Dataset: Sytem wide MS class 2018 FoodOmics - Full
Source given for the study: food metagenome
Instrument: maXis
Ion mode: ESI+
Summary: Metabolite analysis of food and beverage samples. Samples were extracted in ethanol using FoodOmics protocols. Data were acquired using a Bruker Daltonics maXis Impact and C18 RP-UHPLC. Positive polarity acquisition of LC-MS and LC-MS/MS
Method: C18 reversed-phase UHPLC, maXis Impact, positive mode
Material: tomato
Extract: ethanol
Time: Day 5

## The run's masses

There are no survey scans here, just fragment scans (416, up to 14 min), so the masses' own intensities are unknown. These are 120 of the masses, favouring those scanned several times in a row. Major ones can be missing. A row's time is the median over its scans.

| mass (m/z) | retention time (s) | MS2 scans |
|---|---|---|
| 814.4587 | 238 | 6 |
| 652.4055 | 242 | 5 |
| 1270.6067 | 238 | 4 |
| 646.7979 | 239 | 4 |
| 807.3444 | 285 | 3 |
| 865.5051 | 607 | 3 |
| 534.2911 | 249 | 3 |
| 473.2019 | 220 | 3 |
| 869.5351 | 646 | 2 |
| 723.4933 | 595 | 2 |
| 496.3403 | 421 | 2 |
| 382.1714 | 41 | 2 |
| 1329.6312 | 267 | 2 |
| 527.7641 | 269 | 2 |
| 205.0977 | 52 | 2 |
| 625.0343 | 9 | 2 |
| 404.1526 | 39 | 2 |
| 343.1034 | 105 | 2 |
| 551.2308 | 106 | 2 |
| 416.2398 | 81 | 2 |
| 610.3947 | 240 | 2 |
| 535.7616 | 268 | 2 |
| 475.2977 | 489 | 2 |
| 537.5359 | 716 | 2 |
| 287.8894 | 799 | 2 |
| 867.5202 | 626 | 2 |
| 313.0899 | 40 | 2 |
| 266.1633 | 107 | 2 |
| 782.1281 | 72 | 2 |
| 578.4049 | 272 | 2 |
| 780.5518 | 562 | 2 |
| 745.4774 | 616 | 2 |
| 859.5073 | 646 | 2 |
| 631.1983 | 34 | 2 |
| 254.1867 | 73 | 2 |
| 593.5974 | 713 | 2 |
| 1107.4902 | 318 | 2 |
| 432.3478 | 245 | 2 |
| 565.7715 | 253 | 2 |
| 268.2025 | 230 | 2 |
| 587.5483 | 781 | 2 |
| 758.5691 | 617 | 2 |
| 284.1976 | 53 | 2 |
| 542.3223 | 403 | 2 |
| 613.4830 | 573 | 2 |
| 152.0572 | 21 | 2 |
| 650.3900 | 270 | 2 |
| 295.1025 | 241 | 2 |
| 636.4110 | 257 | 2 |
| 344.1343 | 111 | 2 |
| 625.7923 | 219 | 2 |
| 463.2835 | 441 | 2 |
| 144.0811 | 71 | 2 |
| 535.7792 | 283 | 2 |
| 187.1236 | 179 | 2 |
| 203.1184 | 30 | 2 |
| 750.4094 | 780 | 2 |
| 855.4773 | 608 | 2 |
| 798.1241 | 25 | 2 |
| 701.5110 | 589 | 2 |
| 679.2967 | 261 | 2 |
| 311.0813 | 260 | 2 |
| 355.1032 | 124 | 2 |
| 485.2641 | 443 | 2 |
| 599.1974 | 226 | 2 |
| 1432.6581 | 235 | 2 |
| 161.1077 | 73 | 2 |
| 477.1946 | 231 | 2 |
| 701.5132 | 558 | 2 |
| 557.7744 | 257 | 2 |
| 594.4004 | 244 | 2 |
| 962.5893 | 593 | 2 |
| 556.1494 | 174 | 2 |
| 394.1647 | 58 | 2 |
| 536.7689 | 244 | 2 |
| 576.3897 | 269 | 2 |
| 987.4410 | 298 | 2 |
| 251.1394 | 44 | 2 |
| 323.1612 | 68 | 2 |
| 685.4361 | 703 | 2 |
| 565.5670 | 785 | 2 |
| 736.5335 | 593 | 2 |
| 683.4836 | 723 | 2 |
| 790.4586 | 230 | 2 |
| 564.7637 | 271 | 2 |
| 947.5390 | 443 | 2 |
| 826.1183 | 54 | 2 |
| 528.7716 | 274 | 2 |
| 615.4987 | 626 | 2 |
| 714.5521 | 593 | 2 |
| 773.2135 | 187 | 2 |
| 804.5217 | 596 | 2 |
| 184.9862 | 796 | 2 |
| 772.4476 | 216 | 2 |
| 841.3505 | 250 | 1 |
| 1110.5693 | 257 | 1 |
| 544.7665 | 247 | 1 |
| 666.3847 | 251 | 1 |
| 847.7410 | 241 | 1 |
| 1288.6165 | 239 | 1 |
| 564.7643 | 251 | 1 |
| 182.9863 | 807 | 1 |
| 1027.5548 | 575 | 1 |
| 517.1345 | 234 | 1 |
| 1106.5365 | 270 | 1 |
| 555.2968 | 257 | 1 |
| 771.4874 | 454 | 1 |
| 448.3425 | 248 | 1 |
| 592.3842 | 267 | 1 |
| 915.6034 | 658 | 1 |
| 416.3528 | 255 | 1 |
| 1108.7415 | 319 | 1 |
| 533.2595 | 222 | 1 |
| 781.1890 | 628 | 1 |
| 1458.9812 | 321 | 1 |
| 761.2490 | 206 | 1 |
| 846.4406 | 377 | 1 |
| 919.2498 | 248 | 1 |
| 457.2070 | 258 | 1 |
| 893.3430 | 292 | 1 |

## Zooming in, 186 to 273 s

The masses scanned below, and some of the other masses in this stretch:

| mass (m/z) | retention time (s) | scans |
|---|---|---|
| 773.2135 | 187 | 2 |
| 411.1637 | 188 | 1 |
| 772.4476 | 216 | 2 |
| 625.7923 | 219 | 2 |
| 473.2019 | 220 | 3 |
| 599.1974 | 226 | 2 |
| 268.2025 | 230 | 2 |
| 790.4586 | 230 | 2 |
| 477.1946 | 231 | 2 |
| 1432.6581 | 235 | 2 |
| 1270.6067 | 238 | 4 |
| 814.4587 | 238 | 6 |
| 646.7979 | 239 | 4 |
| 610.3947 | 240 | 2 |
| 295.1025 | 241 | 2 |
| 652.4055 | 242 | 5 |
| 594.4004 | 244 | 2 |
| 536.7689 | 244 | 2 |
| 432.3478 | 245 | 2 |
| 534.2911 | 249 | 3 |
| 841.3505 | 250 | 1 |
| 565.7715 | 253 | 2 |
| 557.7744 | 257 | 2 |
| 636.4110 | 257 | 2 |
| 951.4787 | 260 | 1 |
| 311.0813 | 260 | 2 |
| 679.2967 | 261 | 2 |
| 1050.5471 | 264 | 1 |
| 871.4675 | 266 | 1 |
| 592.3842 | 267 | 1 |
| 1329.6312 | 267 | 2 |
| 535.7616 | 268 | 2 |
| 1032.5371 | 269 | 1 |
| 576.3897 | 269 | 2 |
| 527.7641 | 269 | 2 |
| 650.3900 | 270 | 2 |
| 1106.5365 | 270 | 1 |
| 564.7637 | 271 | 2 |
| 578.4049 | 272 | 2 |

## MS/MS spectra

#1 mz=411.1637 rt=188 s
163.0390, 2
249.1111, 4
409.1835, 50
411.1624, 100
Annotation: Best ion formula, uncertain: C18H28NaO9+. A better scan would help confirm this.

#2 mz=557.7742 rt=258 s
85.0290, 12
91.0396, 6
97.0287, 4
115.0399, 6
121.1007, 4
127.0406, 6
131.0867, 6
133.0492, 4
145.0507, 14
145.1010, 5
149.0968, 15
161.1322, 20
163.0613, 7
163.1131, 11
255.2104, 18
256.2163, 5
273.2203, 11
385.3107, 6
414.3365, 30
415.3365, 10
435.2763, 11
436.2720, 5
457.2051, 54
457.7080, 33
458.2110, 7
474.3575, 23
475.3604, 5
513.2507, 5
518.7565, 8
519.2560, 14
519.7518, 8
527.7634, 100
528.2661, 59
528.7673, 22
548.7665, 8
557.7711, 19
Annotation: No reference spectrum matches. Formula: undetermined. Losses from the precursor: CH2O to 527.7634. Fragments with one fitting formula: 163.1131 C11H15O+, 161.1322 C12H17+, 149.0968 C10H13O+, 131.0867 C10H11+, 115.0399 C5H7O3+, 91.0396 C3H7O3+, 85.0290 C4H5O2+.

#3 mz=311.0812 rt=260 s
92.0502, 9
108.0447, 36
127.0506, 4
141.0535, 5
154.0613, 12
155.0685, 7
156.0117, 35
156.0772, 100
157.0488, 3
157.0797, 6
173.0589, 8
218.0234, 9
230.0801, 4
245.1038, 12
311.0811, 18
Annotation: [M+H]+ of C12H14N4O4S, probably Sulfadimethoxine, COc1cc(NS(=O)(=O)c2ccc(N)cc2)nc(OC)n1.
Fragment ions:
311.0811 C12H15N4O4S+ precursor
245.1038 C12H13N4O2+ (loss of H2O2S)
218.0234 C6H8N3O4S+ (*S(=O)(=O)Nc1cc(OC)nc(OC)n1)
156.0772 C6H10N3O2+ (*Nc1cc(OC)nc(OC)n1)
156.0117 C6H6NO2S+ (*S(=O)(=O)c1ccc(N)cc1)
154.0613 C6H8N3O2+ (*Nc1cc(OC)nc(OC)n1)
108.0447 C6H6NO+
92.0502 C6H6N+ (*c1ccc(N)cc1)
Possible structures for C12H14N4O4S [M+H]+ (probability):
0.79 Sulfadimethoxine, COc1cc(NS(=O)(=O)c2ccc(N)cc2)nc(OC)n1
0.09 sulphamoprine, COc1cc(OC)nc(NS(=O)(=O)c2ccc(N)cc2)n1
0.05 Sulfadoxine, COc1ncnc(NS(=O)(=O)c2ccc(N)cc2)c1OC
0.07 something else

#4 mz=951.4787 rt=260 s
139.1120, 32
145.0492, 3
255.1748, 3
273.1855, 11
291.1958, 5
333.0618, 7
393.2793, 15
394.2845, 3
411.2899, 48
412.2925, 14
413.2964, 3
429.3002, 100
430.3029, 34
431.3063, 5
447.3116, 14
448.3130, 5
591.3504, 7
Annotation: C45H75O21+; most likely C45H74O21 as [M+H]+. No structure assigned.
Fragment ions:
447.3116 C27H43O5+
429.3002 C27H41O4+
411.2899 C27H39O3+
393.2793 C27H37O2+
333.0618 C16H13O8+
291.1958 C18H27O3+
273.1855 C18H25O2+
139.1120 C9H15O+

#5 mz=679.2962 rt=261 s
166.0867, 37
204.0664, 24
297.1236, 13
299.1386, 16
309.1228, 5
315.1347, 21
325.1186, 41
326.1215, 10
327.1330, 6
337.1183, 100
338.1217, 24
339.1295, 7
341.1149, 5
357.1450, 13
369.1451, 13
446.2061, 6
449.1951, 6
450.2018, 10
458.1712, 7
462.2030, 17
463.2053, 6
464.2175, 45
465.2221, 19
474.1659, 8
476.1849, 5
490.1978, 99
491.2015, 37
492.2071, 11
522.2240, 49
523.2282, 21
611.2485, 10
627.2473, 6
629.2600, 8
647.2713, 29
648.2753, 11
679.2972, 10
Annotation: [M+H]+ of C35H42N4O10; best candidate, uncertain: Hv-NCC-1, COC(=O)C1C(=O)c2c([nH]c(Cc3[nH]c(C=O)c(C)c3CCO)c2C)C1c1[nH]c(CC2NC(=O)C(C(O)CO)=C2C)c(C)c1CCC(=O)O.
Fragment ions:
679.2972 C35H43N4O10+ precursor
647.2713 C34H39N4O9+ (loss of CH4O)
629.2600 C34H37N4O8+
627.2473 C34H35N4O8+
611.2485 C31H37N3O10+•
522.2240 C28H32N3O7+ (loss of C7H11NO3)
490.1978 C27H28N3O6+ (loss of C8H15NO4)
474.1659 C26H24N3O6+
464.2175 C26H30N3O5+
462.2030 C26H28N3O5+
458.1712 C26H24N3O5+
369.1451 C20H21N2O5+
357.1450 C19H21N2O5+
341.1149 C18H17N2O5+
337.1183 C19H17N2O4+
325.1186 C18H17N2O4+
315.1347 C17H19N2O4+
309.1228 C18H17N2O3+
299.1386 C17H19N2O3+
297.1236 C17H17N2O3+
204.0664 C11H10NO3+
166.0867 C9H12NO2+
Possible structures for C35H42N4O10 [M+H]+ (probability):
0.69 Hv-NCC-1, COC(=O)C1C(=O)c2c([nH]c(Cc3[nH]c(C=O)c(C)c3CCO)c2C)C1c1[nH]c(CC2NC(=O)C(C(O)CO)=C2C)c(C)c1CCC(=O)O
0.31 something else

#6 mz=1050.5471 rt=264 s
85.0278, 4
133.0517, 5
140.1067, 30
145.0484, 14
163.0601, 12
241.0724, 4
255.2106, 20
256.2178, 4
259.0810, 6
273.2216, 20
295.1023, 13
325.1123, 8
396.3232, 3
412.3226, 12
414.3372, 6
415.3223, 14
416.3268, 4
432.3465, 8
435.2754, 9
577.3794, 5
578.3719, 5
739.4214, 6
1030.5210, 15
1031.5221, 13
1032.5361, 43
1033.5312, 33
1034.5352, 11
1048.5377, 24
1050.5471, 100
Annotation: Best ion formula, uncertain: C50H84NO22+.
Fragment ions:
1050.5471 C50H84NO22+ precursor
1032.5361 C50H82NO21+ (loss of H2O)
578.3719 C32H52NO8+
435.2754 C25H39O6+
415.3223 C27H43O3+
414.3372 C27H44NO2+
412.3226 C27H42NO2+
325.1123 C12H21O10+
295.1023 C11H19O9+
273.2216 C19H29O+
259.0810 C11H15O7+
255.2106 C19H27+
241.0724 C11H13O6+
163.0601 C6H11O5+
85.0278 C4H5O2+

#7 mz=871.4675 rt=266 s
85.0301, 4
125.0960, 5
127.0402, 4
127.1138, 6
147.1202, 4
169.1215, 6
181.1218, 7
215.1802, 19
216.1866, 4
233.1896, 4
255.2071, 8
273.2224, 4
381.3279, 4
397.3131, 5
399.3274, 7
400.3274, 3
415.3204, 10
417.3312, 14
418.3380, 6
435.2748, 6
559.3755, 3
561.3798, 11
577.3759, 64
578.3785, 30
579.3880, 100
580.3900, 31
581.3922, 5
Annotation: Best ion formula, uncertain: C44H71O17+.
Fragment ions:
579.3880 C33H55O8+
577.3759 C33H53O8+
561.3798 C33H53O7+
435.2748 C25H39O6+
415.3204 C27H43O3+
399.3274 C27H43O2+
397.3131 C27H41O2+
273.2224 C19H29O+
215.1802 C16H23+
127.0402 C6H7O3+
125.0960 C8H13O+

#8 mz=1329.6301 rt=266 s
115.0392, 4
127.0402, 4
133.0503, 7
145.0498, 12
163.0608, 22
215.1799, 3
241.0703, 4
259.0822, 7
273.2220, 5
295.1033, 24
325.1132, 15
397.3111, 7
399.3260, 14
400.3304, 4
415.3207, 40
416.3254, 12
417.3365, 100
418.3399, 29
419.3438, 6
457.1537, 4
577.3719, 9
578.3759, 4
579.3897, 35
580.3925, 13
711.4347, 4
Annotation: Best ion formula, uncertain: C61H101O31+.
Fragment ions:
417.3365 C27H45O3+
415.3207 C27H43O3+
399.3260 C27H43O2+
397.3111 C27H41O2+
325.1132 C12H21O10+
295.1033 C11H19O9+
273.2220 C19H29O+
259.0822 C11H15O7+
241.0703 C11H13O6+
163.0608 C6H11O5+
145.0498 C6H9O4+
133.0503 C5H9O4+
115.0392 C5H7O3+

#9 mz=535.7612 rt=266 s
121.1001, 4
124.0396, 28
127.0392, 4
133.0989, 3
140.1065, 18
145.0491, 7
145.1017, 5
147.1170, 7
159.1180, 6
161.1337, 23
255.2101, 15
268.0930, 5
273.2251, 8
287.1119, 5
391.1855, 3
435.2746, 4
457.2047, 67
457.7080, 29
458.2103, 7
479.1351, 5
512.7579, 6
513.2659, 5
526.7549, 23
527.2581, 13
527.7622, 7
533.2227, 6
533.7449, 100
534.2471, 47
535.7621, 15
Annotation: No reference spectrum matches. Formula: undetermined. Fragments with one fitting formula: 161.1337 C12H17+, 159.1180 C12H15+, 147.1170 C11H15+, 124.0396 C6H6NO2+.

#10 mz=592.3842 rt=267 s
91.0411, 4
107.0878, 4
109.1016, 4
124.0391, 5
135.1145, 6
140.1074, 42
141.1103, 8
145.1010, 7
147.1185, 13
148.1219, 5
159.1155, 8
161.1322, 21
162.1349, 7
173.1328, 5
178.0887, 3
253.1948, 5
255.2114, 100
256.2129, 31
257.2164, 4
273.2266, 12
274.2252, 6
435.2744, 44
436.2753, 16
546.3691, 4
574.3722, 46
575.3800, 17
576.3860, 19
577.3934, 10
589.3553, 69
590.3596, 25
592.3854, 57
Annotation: The ion is C33H54NO8+. A better scan would help confirm this.

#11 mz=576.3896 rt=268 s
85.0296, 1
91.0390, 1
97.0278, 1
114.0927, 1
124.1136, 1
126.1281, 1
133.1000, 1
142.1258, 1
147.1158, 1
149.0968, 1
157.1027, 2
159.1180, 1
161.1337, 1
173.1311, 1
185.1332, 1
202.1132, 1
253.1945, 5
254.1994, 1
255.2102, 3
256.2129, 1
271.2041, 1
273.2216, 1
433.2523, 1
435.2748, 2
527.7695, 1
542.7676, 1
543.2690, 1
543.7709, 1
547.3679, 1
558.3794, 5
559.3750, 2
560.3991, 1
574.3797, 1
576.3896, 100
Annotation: Best ion formula, uncertain: C33H54NO7+. A better scan would help confirm this.

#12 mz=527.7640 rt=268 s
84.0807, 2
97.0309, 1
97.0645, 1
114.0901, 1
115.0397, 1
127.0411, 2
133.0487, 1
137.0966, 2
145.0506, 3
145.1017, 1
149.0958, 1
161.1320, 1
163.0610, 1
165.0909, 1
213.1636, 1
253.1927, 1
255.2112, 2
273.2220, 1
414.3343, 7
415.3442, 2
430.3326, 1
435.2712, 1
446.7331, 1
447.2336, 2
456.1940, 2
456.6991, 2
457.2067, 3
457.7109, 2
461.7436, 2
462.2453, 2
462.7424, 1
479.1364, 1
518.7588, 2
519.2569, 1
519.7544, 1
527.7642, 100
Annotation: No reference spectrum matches. Formula: undetermined. Fragments with one fitting formula: 145.1017 C11H13+, 137.0966 C9H13O+, 115.0397 C5H7O3+, 84.0807 C5H10N+. Possible markers: 84.0807 (lysine or pipecolate immonium).

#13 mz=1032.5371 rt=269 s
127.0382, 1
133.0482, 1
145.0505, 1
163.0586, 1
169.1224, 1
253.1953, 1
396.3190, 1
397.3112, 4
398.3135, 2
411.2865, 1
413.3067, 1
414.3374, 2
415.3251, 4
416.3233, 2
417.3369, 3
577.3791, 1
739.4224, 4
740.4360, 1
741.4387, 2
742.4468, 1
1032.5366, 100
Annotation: Tentatively CC1CC(O)C2C(C)C3C(CC4C5CC=C6CC(OC7OC(CO)C(OC8OC(CO)C(O)C(OC9OCC(O)C(O)C9O)C8OC8OC(CO)C(O)C(O)C8O)C(O)C7O)CCC6(C)C5CCC43C)N2C1 or a related isomer (C50H81NO21, [M+H]+). A better scan would help confirm this.
Fragment ions:
1032.5366 C50H82NO21+ precursor
740.4360 C39H64O13+•
577.3791 C36H51NO5+•
417.3369 C27H45O3+
415.3251 C30H41N+•
414.3374 C27H44NO2+
413.3067 C27H41O3+
397.3112 C27H41O2+
253.1953 C19H25+
169.1224 C10H17O2+
145.0505 C6H9O4+

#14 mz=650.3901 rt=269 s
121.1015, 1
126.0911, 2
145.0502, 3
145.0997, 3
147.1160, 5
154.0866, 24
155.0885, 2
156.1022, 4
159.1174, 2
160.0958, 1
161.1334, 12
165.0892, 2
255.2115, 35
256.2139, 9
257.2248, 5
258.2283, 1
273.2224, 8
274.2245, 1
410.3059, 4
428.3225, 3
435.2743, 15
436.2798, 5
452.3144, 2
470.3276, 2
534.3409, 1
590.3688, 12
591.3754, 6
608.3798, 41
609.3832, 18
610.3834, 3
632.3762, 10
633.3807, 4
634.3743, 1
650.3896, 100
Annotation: Best ion formula, uncertain: C35H56NO10+.
Fragment ions:
650.3896 C35H56NO10+ precursor
608.3798 C33H54NO9+ (loss of C2H2O)
591.3754 C33H53NO8+•
590.3688 C33H52NO8+ (loss of C2H4O2)
470.3276 C29H44NO4+ (loss of C6H12O6)
435.2743 C25H39O6+
410.3059 C27H40NO2+
273.2224 C19H29O+
255.2115 C19H27+
161.1334 C12H17+
159.1174 C12H15+
156.1022 C8H14NO2+
154.0866 C8H12NO2+
145.0502 C6H9O4+
126.0911 C7H12NO+

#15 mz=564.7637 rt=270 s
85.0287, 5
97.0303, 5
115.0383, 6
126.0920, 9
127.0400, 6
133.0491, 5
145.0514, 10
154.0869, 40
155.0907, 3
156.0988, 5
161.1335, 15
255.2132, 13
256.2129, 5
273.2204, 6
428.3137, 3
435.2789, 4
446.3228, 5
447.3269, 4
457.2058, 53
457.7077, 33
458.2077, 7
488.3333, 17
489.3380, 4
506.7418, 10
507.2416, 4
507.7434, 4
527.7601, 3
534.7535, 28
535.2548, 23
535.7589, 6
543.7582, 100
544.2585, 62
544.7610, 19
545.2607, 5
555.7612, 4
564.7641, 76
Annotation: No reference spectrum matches. Formula: undetermined. Losses from the precursor: CH2O to 534.7535. Fragments with one fitting formula: 161.1335 C12H17+, 154.0869 C8H12NO2+, 145.0514 C7H5N4+, 127.0400 C6H7O3+, 126.0920 C7H12NO+.

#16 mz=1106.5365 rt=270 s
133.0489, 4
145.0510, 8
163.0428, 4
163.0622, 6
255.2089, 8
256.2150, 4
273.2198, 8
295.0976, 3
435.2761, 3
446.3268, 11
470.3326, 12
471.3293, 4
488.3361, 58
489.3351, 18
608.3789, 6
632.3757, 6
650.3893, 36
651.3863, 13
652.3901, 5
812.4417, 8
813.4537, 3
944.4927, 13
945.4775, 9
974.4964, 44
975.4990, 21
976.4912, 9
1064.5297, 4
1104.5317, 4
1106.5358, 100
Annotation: Best ion formula, uncertain: C52H84NO24+.
Fragment ions:
1064.5297 C50H82NO23+ (loss of C2H2O)
976.4912 C50H74NO18+
974.4964 C47H76NO20+ (loss of C5H8O4)
651.3863 C31H57NO13+•
632.3757 C32H56O12+•
471.3293 C33H43O2+
470.3326 C22H48NO9+
446.3268 C27H44NO4+
435.2761 C25H39O6+
295.0976 C18H15O4+
145.0510 C6H9O4+

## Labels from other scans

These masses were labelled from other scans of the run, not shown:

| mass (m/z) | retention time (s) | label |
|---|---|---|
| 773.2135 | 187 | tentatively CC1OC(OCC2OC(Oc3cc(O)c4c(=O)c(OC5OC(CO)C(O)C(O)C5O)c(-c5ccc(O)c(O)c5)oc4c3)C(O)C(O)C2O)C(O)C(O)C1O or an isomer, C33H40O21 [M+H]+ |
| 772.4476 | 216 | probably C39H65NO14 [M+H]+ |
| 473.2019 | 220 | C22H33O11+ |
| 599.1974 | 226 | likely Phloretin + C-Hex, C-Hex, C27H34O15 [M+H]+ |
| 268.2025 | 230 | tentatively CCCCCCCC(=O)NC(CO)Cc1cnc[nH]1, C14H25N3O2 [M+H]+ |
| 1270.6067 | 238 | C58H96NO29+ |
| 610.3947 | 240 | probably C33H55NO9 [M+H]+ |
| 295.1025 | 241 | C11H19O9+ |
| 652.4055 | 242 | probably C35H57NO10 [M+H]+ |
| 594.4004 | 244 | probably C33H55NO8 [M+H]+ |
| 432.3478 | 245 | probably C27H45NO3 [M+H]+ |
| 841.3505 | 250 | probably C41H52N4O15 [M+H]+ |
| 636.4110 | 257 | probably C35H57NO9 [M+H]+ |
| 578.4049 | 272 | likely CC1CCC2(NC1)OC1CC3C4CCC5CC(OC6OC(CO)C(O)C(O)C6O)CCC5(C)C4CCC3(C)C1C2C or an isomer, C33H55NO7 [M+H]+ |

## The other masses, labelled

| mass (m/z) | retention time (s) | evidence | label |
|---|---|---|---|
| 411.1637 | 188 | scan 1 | tentatively C18H28NaO9+ |
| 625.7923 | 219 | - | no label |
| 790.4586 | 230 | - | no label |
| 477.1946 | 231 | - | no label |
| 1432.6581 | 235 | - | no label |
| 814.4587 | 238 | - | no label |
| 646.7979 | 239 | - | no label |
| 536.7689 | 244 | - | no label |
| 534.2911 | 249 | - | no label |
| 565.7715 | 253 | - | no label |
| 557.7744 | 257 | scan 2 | no label |
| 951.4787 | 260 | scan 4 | probably C45H74O21 [M+H]+ |
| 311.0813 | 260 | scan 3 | likely Sulfadimethoxine, C12H14N4O4S [M+H]+, often an added standard |
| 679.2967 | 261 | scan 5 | tentatively Hv-NCC-1, C35H42N4O10 [M+H]+ |
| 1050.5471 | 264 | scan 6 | tentatively C50H84NO22+ |
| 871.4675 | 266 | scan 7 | tentatively C44H71O17+ |
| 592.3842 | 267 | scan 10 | probably C33H54NO8+ |
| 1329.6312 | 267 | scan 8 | tentatively C61H101O31+ |
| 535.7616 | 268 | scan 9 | no label |
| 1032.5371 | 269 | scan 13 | tentatively CC1CC(O)C2C(C)C3C(CC4C5CC=C6CC(OC7OC(CO)C(OC8OC(CO)C(O)C(OC9OCC(O)C(O)C9O)C8OC8OC(CO)C(O)C(O)C8O)C(O)C7O)CCC6(C)C5CCC43C)N2C1 or an isomer, C50H81NO21 [M+H]+ |
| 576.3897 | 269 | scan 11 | tentatively C33H54NO7+ |
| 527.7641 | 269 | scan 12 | no label |
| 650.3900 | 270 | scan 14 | tentatively C35H56NO10+ |
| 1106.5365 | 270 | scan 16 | tentatively C52H84NO24+ |
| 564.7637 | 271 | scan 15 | no label |